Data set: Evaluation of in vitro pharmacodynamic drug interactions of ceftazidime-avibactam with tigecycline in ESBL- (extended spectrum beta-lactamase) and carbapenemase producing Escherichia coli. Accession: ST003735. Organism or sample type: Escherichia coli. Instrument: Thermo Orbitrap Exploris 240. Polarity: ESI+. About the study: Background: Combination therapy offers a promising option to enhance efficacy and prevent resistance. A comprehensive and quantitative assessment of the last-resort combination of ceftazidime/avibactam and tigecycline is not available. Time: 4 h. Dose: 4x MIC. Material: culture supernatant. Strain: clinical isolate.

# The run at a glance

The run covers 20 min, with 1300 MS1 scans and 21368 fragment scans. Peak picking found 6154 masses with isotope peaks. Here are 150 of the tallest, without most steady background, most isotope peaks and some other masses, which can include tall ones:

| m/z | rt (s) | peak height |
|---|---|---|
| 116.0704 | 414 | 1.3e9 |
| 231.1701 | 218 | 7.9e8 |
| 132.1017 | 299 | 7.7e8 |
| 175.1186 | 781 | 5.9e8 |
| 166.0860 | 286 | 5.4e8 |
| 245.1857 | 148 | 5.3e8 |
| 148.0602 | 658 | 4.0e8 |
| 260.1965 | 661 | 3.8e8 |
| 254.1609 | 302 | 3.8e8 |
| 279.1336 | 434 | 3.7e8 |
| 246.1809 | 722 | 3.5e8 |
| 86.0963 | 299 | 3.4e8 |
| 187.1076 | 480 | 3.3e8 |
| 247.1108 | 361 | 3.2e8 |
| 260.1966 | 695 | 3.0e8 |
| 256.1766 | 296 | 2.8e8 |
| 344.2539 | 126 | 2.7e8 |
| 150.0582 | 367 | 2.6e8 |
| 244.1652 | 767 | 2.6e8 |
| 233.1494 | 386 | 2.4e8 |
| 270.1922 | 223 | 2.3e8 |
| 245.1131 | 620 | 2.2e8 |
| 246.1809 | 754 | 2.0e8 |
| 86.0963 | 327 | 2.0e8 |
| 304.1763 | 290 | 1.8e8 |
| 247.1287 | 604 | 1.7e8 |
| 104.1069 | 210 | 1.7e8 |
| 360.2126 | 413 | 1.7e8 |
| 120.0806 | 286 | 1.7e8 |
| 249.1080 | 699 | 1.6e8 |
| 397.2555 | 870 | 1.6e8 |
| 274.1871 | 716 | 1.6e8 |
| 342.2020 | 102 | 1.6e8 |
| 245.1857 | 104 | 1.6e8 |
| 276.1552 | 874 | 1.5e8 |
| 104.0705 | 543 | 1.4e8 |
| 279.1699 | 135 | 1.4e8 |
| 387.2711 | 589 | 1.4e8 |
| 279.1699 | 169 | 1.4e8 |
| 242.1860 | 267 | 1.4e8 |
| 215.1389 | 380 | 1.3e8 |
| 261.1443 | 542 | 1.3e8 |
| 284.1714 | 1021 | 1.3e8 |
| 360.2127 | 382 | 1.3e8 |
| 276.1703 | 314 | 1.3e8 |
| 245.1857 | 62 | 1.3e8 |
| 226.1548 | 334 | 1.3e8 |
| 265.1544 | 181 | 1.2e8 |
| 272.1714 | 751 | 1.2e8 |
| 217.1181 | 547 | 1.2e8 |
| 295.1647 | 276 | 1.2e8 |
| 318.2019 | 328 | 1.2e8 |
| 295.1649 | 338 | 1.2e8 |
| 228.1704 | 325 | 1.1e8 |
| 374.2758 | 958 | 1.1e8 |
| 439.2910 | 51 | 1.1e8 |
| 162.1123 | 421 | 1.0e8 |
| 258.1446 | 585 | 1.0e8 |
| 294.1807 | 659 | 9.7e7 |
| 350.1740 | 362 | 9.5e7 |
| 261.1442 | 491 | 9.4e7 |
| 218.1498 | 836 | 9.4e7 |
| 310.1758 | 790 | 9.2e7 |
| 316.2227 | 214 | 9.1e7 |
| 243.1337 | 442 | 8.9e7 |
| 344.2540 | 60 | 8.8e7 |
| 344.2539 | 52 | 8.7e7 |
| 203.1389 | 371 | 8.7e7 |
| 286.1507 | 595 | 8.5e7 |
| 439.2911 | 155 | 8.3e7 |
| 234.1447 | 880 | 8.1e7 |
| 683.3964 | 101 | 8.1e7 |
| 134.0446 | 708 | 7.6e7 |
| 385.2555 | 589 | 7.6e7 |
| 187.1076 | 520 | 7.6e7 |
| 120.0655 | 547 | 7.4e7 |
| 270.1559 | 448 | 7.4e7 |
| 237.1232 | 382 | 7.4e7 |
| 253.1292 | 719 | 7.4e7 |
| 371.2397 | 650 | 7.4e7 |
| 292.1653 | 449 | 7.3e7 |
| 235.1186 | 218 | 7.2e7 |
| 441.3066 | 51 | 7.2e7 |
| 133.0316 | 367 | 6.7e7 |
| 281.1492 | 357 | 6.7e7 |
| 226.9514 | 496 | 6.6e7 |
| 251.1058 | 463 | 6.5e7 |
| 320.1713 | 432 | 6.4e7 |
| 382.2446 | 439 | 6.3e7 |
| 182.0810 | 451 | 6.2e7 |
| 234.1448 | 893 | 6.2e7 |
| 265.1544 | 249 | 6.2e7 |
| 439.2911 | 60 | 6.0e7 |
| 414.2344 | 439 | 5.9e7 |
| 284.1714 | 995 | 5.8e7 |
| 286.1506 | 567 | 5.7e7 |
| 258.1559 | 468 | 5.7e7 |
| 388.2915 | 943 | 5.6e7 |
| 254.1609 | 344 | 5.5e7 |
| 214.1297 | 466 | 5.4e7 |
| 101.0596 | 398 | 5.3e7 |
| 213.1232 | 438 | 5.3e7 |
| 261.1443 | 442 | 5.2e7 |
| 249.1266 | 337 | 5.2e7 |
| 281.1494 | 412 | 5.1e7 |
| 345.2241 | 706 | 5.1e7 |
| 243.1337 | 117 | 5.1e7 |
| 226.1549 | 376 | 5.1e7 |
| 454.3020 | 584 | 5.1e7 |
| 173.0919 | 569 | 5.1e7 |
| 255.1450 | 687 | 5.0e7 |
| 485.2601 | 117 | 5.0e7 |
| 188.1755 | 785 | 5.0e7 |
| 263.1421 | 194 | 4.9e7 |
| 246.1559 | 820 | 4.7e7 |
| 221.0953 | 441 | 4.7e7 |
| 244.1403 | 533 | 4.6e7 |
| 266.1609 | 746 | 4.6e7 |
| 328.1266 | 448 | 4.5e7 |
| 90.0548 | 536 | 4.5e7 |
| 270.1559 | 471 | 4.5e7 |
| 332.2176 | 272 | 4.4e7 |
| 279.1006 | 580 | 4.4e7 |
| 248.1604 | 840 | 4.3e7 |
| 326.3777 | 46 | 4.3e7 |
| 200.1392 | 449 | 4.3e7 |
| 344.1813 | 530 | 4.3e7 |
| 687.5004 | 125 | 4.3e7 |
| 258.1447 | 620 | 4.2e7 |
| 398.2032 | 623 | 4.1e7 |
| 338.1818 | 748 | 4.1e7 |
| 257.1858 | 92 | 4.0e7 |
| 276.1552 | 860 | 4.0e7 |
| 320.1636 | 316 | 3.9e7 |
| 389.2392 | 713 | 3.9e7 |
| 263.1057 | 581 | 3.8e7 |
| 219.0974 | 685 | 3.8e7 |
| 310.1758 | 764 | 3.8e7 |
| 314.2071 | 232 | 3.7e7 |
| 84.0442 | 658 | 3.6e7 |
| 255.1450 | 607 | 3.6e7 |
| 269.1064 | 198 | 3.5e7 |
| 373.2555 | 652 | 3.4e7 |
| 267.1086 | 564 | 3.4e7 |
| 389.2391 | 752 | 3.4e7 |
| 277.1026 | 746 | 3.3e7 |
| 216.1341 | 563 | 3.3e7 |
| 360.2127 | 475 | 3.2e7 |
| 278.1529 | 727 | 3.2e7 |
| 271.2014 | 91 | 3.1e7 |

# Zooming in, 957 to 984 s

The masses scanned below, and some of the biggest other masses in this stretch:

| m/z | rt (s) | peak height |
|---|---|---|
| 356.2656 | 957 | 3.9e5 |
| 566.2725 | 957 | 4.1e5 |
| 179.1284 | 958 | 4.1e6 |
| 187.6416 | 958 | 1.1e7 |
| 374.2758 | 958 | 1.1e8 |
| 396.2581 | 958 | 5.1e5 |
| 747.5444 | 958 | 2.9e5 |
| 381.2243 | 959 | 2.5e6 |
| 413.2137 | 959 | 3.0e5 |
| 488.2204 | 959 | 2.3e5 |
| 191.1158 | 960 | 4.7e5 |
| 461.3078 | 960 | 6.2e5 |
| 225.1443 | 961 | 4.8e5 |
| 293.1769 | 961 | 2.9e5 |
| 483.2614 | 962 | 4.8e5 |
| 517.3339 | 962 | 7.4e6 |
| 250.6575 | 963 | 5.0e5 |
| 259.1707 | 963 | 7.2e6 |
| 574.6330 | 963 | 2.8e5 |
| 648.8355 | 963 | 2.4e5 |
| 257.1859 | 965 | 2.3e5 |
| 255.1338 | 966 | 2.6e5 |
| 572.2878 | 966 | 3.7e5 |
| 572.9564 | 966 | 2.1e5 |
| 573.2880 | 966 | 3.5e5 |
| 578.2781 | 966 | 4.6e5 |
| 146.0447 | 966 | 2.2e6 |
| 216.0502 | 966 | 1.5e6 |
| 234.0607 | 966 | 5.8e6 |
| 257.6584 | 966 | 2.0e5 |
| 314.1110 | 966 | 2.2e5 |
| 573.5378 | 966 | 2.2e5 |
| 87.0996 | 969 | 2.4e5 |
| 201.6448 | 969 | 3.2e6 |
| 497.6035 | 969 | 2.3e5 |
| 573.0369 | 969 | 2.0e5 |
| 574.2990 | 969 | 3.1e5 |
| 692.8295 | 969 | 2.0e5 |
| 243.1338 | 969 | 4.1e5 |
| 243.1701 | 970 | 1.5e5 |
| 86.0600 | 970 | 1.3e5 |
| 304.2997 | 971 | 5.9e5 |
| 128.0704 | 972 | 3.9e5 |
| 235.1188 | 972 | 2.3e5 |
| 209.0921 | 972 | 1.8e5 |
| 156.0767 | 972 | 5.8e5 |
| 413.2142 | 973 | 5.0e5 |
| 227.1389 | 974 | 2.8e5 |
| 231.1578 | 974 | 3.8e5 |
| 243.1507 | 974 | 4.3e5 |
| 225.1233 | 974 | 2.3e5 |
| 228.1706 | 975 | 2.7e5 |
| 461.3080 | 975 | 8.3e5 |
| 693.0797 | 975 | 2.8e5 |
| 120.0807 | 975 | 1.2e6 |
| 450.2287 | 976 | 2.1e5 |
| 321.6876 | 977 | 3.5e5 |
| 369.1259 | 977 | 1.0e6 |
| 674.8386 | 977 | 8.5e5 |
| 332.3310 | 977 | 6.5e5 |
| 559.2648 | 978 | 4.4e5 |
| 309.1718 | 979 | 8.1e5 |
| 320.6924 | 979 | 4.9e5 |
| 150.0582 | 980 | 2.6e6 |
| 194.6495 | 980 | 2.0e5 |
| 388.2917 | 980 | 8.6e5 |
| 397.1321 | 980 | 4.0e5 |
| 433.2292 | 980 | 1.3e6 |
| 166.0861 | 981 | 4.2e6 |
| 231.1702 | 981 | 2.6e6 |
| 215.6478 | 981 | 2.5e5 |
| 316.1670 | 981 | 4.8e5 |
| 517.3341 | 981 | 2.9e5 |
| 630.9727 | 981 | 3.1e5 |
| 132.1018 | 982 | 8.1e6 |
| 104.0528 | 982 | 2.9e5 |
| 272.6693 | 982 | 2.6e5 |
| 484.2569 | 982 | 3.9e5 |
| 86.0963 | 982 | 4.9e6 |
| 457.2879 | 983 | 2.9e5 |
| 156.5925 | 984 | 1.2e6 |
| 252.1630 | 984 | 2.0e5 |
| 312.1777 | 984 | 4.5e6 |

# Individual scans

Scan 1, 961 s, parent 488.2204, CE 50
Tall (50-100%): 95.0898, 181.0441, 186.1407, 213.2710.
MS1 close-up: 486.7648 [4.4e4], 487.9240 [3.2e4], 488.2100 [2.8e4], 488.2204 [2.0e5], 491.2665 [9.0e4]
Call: Best ion formula, uncertain: C26H27FN7O2+. A better scan would help confirm this. Some main peaks are unassigned, so the spectrum may be mixed.

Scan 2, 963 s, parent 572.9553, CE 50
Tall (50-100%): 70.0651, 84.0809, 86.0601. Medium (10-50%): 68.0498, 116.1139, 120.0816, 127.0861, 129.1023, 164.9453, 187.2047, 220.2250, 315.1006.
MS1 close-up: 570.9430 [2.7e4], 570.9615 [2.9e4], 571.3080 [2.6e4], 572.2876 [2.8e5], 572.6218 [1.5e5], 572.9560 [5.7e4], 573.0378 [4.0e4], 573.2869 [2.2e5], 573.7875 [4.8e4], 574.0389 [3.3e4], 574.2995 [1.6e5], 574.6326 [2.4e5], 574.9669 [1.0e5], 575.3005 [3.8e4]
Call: Small ions: 129.1023 C6H13N2O+, 127.0861 C6H11N2O+, 86.0601 C4H8NO+, 84.0809 C5H10N+, 70.0651 C4H8N+. Commonly read as 84.0809 (lysine or pipecolate immonium), 70.0651 (proline immonium), though other structures fit. Formula: undetermined. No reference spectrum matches. The spectrum may be mixed.

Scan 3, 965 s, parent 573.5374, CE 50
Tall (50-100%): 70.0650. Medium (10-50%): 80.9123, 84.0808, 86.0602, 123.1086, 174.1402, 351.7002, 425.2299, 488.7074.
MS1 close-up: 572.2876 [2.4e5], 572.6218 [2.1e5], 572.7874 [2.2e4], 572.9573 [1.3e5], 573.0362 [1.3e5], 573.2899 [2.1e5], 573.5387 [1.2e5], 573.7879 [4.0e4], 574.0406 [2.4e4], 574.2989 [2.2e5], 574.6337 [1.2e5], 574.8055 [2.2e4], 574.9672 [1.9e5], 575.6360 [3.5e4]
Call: Small ions: 86.0602 C4H8NO+, 84.0808 C5H10N+, 70.0650 C4H8N+. Commonly read as 70.0650 (proline immonium), though other structures fit. Formula: undetermined. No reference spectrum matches. The spectrum may be mixed.

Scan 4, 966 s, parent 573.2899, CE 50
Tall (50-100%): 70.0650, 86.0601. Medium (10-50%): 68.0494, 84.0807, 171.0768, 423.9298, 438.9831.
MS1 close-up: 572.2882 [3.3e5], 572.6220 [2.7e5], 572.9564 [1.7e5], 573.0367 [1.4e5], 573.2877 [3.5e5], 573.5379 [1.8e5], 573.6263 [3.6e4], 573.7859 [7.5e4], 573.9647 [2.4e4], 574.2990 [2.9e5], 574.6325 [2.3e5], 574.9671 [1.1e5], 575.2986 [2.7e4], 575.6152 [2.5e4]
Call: Small ions: 171.0768 C7H11N2O3+, 86.0601 C4H8NO+, 84.0807 C5H10N+, 70.0650 C4H8N+, 68.0494 C4H6N+. Commonly read as 84.0807 (lysine or pipecolate immonium), 70.0650 (proline immonium), though other structures fit. Formula: undetermined. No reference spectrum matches. The spectrum may be mixed.

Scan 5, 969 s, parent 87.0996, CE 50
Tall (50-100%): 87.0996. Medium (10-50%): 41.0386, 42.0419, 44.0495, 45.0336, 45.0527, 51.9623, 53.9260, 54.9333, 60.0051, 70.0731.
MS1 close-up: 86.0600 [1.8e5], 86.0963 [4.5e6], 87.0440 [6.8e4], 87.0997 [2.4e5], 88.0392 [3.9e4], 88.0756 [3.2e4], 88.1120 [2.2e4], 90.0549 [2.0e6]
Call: Neutral losses: NH3 to 70.0731, C3H6 to 45.0527, C2H7N to 42.0419. Ion formula C5H12N+; adduct and structure open. What was isolated is the M+1 isotope of that ion.

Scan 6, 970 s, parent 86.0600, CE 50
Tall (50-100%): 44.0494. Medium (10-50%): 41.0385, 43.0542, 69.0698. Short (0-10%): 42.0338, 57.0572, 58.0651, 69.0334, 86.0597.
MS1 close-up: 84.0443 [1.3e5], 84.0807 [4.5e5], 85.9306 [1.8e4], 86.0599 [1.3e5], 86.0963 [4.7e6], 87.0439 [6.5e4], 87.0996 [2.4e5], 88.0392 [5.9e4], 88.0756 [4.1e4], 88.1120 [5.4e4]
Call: Neutral losses: C2H2O to 44.0494, HNCO to 43.0542. Fragments: 69.0334 C4H5O+, 44.0494 C2H6N+, 43.0542 C3H7+, 41.0385 C3H5+. C4H8NO+; most likely C4H7NO as [M+H]+. No structure assigned. (p = 0.90) The spectrum may be mixed.
Ranked candidates for C4H7NO [M+H]+:
pyrrolidin-3-one, O=C1CCNC1, p=0.10
2-methylazetidin-3-one, CC1NCC1=O, p=0.03
not listed, p=0.87

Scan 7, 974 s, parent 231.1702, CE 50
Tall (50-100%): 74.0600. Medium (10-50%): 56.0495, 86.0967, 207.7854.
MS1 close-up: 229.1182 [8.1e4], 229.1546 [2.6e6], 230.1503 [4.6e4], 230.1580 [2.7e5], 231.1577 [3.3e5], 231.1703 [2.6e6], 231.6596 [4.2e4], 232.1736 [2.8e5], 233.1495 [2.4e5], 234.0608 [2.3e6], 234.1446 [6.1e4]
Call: Fragments: 86.0967 C5H12N+, 74.0600 C3H8NO+, 56.0495 C3H6N+. C11H23N2O3+; most likely C11H22N2O3 as [M+H]+. No structure assigned. (p = 0.95) Likely class: Carboxylic acids and derivatives.

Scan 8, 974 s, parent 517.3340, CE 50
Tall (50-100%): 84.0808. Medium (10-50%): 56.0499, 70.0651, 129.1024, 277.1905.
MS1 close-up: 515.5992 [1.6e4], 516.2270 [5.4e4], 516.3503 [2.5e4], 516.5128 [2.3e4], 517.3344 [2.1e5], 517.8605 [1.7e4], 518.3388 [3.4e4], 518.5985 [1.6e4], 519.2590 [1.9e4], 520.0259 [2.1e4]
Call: Peaks explained: 129.1024 C6H13N2O+, 84.0808 C5H10N+. Ion formula C23H45N6O7+; adduct and structure open. (p = 1.00)

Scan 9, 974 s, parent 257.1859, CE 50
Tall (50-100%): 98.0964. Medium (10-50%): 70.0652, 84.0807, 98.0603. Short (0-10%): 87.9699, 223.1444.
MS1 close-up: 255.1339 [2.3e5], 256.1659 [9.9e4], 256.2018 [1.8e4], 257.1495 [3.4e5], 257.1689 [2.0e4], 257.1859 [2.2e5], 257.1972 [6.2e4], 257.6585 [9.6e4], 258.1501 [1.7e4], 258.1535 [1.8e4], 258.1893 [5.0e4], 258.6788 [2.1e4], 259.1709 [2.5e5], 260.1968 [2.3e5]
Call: Fragments: 98.0964 C6H12N+, 70.0652 C4H8N+. Ion formula C13H25N2O3+; adduct and structure open. (p = 0.97)

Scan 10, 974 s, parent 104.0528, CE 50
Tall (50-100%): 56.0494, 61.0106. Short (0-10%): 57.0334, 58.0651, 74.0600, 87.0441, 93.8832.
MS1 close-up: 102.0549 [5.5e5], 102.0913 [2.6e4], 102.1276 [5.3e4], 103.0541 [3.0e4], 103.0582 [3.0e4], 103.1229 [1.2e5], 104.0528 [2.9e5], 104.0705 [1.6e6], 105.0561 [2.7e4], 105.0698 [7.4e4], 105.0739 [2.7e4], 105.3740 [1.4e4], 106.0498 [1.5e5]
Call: Fragment formulas: 61.0106 C2H5S+, 58.0651 C3H8N+, 56.0494 C3H6N+. Ion formula C4H10NS+; adduct and structure open. Possibly formed in the source. (p = 1.00)

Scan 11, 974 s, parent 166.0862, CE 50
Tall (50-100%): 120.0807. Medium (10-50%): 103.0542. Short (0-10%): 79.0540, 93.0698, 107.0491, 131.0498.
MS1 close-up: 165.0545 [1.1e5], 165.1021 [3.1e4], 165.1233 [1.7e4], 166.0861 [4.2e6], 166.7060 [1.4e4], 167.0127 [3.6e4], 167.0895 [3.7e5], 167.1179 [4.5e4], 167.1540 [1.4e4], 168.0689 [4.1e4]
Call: Neutral formula C9H11NO2 ([M+H]+); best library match Phenylalanine, SMILES NC(Cc1ccccc1)C(=O)O. Regioisomers cannot be ruled out by MS2.

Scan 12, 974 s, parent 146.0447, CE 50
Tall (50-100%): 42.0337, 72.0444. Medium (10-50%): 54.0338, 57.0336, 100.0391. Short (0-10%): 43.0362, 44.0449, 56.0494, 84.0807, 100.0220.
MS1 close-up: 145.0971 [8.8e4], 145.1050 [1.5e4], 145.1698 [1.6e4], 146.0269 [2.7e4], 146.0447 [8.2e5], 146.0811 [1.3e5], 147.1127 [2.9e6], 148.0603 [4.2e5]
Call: Fragments: 100.0391 C4H6NO2+, 72.0444 C3H6NO+, 42.0337 C2H4N+. Ion formula C5H8NO4+; adduct and structure open. (p = 1.00)

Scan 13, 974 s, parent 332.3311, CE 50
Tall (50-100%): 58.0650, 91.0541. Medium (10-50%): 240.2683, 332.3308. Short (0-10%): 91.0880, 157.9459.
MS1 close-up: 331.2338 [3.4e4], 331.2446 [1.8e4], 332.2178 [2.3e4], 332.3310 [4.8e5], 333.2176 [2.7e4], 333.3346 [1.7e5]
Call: Assigned ions: 240.2683 C16H34N+, 91.0541 C7H7+, 58.0650 C3H8N+. Ion formula C23H42N+; adduct and structure open. (p = 1.00)

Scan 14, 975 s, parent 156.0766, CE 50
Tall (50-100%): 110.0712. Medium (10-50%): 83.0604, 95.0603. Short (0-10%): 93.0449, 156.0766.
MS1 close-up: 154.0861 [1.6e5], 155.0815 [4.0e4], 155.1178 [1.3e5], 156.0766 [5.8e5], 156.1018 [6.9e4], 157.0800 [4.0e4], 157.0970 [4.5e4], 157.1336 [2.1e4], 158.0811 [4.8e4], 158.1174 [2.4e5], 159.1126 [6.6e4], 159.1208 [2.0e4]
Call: Assigned ions: 110.0712 C5H8N3+, 95.0603 C5H7N2+, 83.0604 C4H7N2+. Ion formula C6H10N3O2+; adduct and structure open. Possibly formed in the source. (p = 1.00)

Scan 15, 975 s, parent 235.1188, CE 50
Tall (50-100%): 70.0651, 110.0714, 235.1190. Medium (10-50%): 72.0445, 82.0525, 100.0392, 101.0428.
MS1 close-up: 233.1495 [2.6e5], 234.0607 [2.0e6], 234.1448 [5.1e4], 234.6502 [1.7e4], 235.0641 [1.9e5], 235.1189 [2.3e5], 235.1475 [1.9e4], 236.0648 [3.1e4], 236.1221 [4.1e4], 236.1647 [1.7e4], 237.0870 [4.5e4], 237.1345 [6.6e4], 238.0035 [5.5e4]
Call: Assigned ions: 110.0714 C5H8N3+, 100.0392 C4H6NO2+, 70.0651 C4H8N+. Ion formula C11H15N4O2+; adduct and structure open. (p = 1.00)

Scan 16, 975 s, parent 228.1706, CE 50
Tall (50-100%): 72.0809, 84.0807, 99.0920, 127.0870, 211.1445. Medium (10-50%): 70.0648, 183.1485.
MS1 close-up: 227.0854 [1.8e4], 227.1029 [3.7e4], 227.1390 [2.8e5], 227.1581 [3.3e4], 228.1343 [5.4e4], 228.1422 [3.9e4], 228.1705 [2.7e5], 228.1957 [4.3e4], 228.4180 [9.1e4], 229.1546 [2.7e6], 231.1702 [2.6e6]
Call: Peaks explained: 211.1445 C11H19N2O2+, 127.0870 C6H11N2O+, 84.0807 C5H10N+, 72.0809 C4H10N+. Ion formula C11H22N3O2+; adduct and structure open. (p = 0.97)

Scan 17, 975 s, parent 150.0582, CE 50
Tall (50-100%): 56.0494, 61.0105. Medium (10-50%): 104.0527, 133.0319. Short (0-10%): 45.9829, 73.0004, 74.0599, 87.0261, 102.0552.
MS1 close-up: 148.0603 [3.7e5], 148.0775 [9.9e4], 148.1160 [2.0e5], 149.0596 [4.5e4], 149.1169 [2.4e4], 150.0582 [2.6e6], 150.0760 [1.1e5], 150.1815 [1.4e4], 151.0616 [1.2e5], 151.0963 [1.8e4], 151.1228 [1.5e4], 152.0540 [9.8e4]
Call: Level 2: Methionine | C5H11NO2S | [M+H]+ | CSCCC(N)C(=O)O Isomers are not excluded.

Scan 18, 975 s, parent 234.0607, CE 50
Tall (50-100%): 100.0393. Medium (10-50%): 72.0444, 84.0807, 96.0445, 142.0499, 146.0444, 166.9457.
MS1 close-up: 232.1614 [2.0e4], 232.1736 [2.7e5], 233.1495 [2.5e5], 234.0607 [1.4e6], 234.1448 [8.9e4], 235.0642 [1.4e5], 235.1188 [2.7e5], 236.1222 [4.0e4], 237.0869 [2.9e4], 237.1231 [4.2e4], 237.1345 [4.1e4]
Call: Peaks explained: 146.0444 C5H8NO4+, 142.0499 C6H8NO3+, 100.0393 C4H6NO2+, 84.0807 C5H10N+. C8H12NO7+; most likely C8H11NO7 as [M+H]+. No structure assigned. (p = 0.98) Likely class: Carboxylic acids and derivatives.

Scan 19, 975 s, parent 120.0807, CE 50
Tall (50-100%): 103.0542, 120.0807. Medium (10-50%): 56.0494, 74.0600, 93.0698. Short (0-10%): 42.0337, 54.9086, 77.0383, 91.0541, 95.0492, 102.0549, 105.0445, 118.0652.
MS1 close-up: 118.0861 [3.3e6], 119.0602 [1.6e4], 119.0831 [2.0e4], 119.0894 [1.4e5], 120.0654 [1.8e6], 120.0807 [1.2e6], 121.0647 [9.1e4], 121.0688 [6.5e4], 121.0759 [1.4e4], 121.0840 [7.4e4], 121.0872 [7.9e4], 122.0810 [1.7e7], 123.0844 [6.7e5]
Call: Assigned product ions: 103.0542 C8H7+, 93.0698 C7H9+, 56.0494 C3H6N+. Ion formula C8H10N+; adduct and structure open. Possibly formed in the source. (p = 1.00)

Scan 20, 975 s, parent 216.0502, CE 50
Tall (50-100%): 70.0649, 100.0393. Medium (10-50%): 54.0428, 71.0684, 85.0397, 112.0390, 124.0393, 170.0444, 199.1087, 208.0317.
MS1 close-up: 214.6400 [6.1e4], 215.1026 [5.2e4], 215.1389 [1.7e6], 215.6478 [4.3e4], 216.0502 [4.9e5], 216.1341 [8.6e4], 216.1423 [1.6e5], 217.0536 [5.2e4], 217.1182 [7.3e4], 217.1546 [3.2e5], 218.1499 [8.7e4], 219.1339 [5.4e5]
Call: Fragment formulas: 124.0393 C6H6NO2+, 112.0390 C5H6NO2+, 100.0393 C4H6NO2+, 70.0649 C4H8N+. Ion formula C8H10NO6+; adduct and structure open. (p = 1.00).
Ranked candidates for C8H9NO6 [M+H]+:
2-(2,5-dihydroxypyrrol-1-yl)butanedioic acid, O=C(O)CC(C(=O)O)n1c(O)ccc1O, p=0.45
not listed, p=0.55

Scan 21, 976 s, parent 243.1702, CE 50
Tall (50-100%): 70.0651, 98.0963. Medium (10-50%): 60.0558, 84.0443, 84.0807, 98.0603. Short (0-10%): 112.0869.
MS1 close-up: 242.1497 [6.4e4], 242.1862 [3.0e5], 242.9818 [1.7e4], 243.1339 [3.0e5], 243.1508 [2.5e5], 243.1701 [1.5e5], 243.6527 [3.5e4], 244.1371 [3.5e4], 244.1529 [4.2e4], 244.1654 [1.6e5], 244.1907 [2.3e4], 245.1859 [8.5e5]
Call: Fragments: 98.0963 C6H12N+, 98.0603 C5H8NO+, 84.0807 C5H10N+, 84.0443 C4H6NO+, 70.0651 C4H8N+. Ion formula C12H23N2O3+; adduct and structure open. (p = 0.96)

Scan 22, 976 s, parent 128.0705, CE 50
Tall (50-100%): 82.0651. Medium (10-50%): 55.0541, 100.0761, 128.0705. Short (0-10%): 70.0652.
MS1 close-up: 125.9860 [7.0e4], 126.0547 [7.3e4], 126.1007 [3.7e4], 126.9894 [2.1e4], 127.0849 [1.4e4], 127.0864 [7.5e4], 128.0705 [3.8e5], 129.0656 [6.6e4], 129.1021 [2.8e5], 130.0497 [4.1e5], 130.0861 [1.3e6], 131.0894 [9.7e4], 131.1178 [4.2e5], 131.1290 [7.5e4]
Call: Assigned ions: 100.0761 C5H10NO+, 82.0651 C5H8N+, 55.0541 C4H7+. Ion formula C6H10NO2+; adduct and structure open. (p = 1.00).
Ranked candidates:
O=C(O)C1=NCCCC1 as [M+H]+, p=0.31
Isoguvacine, O=C(O)C1=CCNCC1 as [M+H]+, p=0.07
O=C(O)C1CCC(O)CN1 as [M+H-H2O]+, p=0.04
4-Methylene-proline, C=C1CNC(C(=O)O)C1 as [M+H]+, p=0.04
not listed, p=0.54

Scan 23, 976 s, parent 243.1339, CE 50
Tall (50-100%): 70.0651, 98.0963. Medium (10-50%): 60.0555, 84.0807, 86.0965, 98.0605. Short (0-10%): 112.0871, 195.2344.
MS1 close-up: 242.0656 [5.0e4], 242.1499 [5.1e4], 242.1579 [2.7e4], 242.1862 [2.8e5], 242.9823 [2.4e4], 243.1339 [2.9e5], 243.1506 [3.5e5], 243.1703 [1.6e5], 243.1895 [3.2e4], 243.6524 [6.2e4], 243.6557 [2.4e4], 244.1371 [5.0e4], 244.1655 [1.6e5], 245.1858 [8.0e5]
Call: C11H19N2O4+; most likely C11H18N2O4 as [M+H]+. No structure assigned. (p = 0.93)

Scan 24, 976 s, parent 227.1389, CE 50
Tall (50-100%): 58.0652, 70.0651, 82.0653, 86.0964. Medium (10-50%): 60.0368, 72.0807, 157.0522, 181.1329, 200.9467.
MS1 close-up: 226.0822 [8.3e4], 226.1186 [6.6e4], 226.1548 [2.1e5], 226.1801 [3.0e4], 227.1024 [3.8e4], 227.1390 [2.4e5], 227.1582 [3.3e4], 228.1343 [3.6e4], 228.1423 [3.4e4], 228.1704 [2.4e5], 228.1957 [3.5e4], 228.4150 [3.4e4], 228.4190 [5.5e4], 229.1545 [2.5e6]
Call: Assigned product ions: 86.0964 C5H12N+, 82.0653 C5H8N+, 70.0651 C4H8N+, 58.0652 C3H8N+. Ion formula C11H19N2O3+; adduct and structure open. (p = 0.99)

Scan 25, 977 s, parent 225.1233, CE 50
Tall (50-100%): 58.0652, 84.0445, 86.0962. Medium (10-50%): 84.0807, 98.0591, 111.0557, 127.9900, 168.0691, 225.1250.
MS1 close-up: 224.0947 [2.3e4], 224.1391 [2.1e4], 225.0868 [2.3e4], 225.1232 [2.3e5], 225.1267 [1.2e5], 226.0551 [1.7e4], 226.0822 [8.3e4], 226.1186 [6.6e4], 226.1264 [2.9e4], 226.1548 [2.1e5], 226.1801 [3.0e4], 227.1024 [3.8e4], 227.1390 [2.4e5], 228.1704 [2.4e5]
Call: Peaks explained: 98.0591 C5H8NO+, 86.0962 C5H12N+, 84.0445 C4H6NO+, 58.0652 C3H8N+. Ion formula C11H17N2O3+; adduct and structure open. (p = 0.99)

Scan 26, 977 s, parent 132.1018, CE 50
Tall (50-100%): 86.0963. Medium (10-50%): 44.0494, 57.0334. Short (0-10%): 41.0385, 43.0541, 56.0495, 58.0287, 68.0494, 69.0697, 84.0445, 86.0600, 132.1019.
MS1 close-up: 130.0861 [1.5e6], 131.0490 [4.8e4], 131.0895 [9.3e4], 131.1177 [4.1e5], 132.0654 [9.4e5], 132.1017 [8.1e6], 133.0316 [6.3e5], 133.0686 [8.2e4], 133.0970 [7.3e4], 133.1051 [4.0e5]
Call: Fragment formulas: 86.0963 C5H12N+, 69.0697 C5H9+, 44.0494 C2H6N+. C6H13NO2, [M+H]+: Leucine or an isomer (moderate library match). CC(C)CC(N)C(=O)O The spectrum does not separate it from Norleucine (CCCCC(N)C(=O)O).

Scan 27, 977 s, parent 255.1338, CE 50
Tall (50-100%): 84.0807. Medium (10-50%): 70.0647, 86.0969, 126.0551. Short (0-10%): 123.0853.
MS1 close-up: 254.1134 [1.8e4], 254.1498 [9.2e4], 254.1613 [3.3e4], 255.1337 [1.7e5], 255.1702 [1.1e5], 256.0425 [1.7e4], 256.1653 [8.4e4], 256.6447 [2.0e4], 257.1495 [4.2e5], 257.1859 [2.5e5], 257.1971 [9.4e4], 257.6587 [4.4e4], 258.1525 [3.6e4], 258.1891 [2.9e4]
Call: Fragment formulas: 126.0551 C6H8NO2+, 86.0969 C5H12N+, 84.0807 C5H10N+. Ion formula C12H19N2O4+; adduct and structure open. (p = 0.93).
Ranked candidates for C12H18N2O4 [M+H]+:
Pyridosine, Cc1cc(=O)c(O)cn1CCCCC(N)C(=O)O, p=0.15
Furosine, NC(CCCCNCC(=O)c1ccco1)C(=O)O, p=0.03
not listed, p=0.82

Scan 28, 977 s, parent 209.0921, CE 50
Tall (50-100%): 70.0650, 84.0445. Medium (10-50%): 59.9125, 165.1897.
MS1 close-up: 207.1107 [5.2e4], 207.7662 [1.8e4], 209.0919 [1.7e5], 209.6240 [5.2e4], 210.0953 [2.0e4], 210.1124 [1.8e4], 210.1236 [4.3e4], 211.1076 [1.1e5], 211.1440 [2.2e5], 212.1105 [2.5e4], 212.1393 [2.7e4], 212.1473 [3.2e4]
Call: Fragment formulas: 84.0445 C4H6NO+, 70.0650 C4H8N+. Ion formula C10H13N2O3+; adduct and structure open. (p = 0.93)

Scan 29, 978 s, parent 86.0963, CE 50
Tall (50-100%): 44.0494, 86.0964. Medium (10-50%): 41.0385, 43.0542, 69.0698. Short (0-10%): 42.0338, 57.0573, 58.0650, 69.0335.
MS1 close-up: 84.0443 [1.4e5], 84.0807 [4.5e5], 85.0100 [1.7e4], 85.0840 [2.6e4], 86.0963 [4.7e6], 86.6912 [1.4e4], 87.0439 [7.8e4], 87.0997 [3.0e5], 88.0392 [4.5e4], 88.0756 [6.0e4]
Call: Fragments: 69.0698 C5H9+, 44.0494 C2H6N+, 43.0542 C3H7+, 41.0385 C3H5+. Ion formula C5H12N+; adduct and structure open. (p = 1.00)

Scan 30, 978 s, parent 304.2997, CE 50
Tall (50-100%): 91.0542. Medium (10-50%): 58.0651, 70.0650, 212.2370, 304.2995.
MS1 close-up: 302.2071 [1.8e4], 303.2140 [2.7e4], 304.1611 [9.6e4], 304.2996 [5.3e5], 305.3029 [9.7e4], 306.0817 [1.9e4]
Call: Peaks explained: 212.2370 C14H30N+, 91.0542 C7H7+, 70.0650 C4H8N+, 58.0651 C3H8N+. Benzododecinium, CCCCCCCCCCCC[N+](C)(C)Cc1ccccc1 or a close isomer (C21H38N, [M]+). (p = 0.97)

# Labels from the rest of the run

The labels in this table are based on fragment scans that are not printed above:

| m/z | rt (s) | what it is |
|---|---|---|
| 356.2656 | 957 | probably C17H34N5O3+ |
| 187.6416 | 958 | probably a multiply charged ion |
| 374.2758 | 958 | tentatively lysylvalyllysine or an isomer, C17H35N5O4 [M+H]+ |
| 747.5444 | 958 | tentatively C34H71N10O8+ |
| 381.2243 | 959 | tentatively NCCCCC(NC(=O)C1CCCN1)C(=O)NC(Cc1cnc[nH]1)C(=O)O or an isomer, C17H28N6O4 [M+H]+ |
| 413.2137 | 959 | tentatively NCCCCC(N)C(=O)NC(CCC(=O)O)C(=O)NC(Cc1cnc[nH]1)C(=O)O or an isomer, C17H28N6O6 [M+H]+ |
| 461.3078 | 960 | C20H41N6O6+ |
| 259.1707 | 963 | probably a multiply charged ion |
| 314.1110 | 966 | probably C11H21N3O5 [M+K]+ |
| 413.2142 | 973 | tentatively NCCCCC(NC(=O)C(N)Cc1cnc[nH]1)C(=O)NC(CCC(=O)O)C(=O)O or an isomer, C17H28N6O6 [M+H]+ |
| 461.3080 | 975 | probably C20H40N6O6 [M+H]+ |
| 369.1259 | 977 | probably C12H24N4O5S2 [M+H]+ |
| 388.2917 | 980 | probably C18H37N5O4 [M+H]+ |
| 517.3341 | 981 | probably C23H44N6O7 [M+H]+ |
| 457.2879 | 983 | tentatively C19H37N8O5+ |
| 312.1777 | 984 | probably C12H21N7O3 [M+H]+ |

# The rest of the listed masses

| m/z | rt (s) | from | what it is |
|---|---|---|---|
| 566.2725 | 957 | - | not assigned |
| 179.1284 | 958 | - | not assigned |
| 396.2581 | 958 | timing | probably [M+Na]+ of the molecule that gives 374.2758 (tentatively lysylvalyllysine or an isomer) |
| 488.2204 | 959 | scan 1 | tentatively C26H27FN7O2+ (the spectrum may be mixed) |
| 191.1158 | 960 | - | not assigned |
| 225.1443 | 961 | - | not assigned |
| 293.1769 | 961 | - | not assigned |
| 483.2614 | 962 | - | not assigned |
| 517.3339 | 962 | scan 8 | C23H45N6O7+ |
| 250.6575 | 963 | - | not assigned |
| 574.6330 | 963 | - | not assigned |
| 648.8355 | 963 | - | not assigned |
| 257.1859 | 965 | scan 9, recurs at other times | C13H25N2O3+ (perhaps background, or a peak's tail) |
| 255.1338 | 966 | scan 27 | C12H19N2O4+ |
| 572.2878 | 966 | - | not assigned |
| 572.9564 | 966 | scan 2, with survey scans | probably an isotope peak of 572.2878 |
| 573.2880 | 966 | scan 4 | not assigned |
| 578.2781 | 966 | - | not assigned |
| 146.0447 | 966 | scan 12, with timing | C5H8NO4+, probably an in-source fragment of the molecule that gives 234.0607 (C8H11NO7) |
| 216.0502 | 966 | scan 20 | C8H10NO6+ |
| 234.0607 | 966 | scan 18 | probably C8H11NO7 [M+H]+ |
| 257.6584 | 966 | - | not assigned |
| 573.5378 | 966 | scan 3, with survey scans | probably an isotope peak of 573.0369 |
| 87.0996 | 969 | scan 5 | perhaps an isotope peak of C5H12N+ |
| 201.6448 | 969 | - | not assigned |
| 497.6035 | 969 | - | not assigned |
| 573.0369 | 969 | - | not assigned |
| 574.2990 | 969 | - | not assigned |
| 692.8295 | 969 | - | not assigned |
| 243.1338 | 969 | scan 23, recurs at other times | probably C11H18N2O4 [M+H]+ (perhaps background, or a peak's tail) |
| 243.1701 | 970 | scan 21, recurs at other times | C12H23N2O3+ (perhaps background, or a peak's tail) |
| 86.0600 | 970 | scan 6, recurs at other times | probably C4H7NO [M+H]+ (the spectrum may be mixed) (perhaps background, or a peak's tail) |
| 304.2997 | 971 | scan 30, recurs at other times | Benzododecinium or an isomer, C21H38N [M]+, usually a lab contaminant (perhaps background, or a peak's tail) |
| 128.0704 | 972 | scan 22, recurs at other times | C6H10NO2+ (perhaps background, or a peak's tail) |
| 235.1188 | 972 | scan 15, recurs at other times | C11H15N4O2+ (perhaps background, or a peak's tail) |
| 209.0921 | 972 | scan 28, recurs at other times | C10H13N2O3+ (perhaps background, or a peak's tail) |
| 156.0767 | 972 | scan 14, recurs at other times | C6H10N3O2+ (perhaps background, or a peak's tail) |
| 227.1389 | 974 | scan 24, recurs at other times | C11H19N2O3+ (perhaps background, or a peak's tail) |
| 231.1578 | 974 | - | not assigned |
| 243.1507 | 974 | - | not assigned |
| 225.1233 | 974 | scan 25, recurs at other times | C11H17N2O3+ (perhaps background, or a peak's tail) |
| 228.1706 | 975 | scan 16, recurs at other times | C11H22N3O2+ (perhaps background, or a peak's tail) |
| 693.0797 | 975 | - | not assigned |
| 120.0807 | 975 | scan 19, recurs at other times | C8H10N+ (perhaps background, or a peak's tail) |
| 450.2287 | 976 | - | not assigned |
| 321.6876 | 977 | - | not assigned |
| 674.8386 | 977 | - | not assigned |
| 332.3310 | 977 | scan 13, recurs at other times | C23H42N+ (perhaps background, or a peak's tail) |
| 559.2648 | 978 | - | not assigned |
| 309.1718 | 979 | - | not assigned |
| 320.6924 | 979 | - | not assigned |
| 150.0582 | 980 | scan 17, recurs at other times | putatively Methionine, C5H11NO2S [M+H]+ (perhaps background, or a peak's tail) |
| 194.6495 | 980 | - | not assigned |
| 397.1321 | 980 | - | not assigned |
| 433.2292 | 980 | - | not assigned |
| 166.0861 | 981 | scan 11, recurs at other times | putatively Phenylalanine, C9H11NO2 [M+H]+ (perhaps background, or a peak's tail) |
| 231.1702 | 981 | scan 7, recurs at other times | probably C11H22N2O3 [M+H]+ (perhaps background, or a peak's tail) |
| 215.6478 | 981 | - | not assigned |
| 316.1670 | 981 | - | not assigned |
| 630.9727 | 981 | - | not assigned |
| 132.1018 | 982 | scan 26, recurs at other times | tentatively Leucine or an isomer, C6H13NO2 [M+H]+ (perhaps background, or a peak's tail) |
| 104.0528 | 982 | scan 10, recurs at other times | C4H10NS+ (perhaps background, or a peak's tail) |
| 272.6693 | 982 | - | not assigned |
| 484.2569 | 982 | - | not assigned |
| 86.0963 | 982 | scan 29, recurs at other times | C5H12N+ (perhaps background, or a peak's tail) |
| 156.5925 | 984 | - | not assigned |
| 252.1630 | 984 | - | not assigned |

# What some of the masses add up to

- At 958 s, 2 masses probably come from one molecule, tentatively lysylvalyllysine or an isomer (C17H35N5O4): 374.2758 [M+H]+ and 396.2581 [M+Na]+.
- At 966 s, 2 masses probably come from one molecule, C8H11NO7: 234.0607 [M+H]+ and 146.0447 fragment.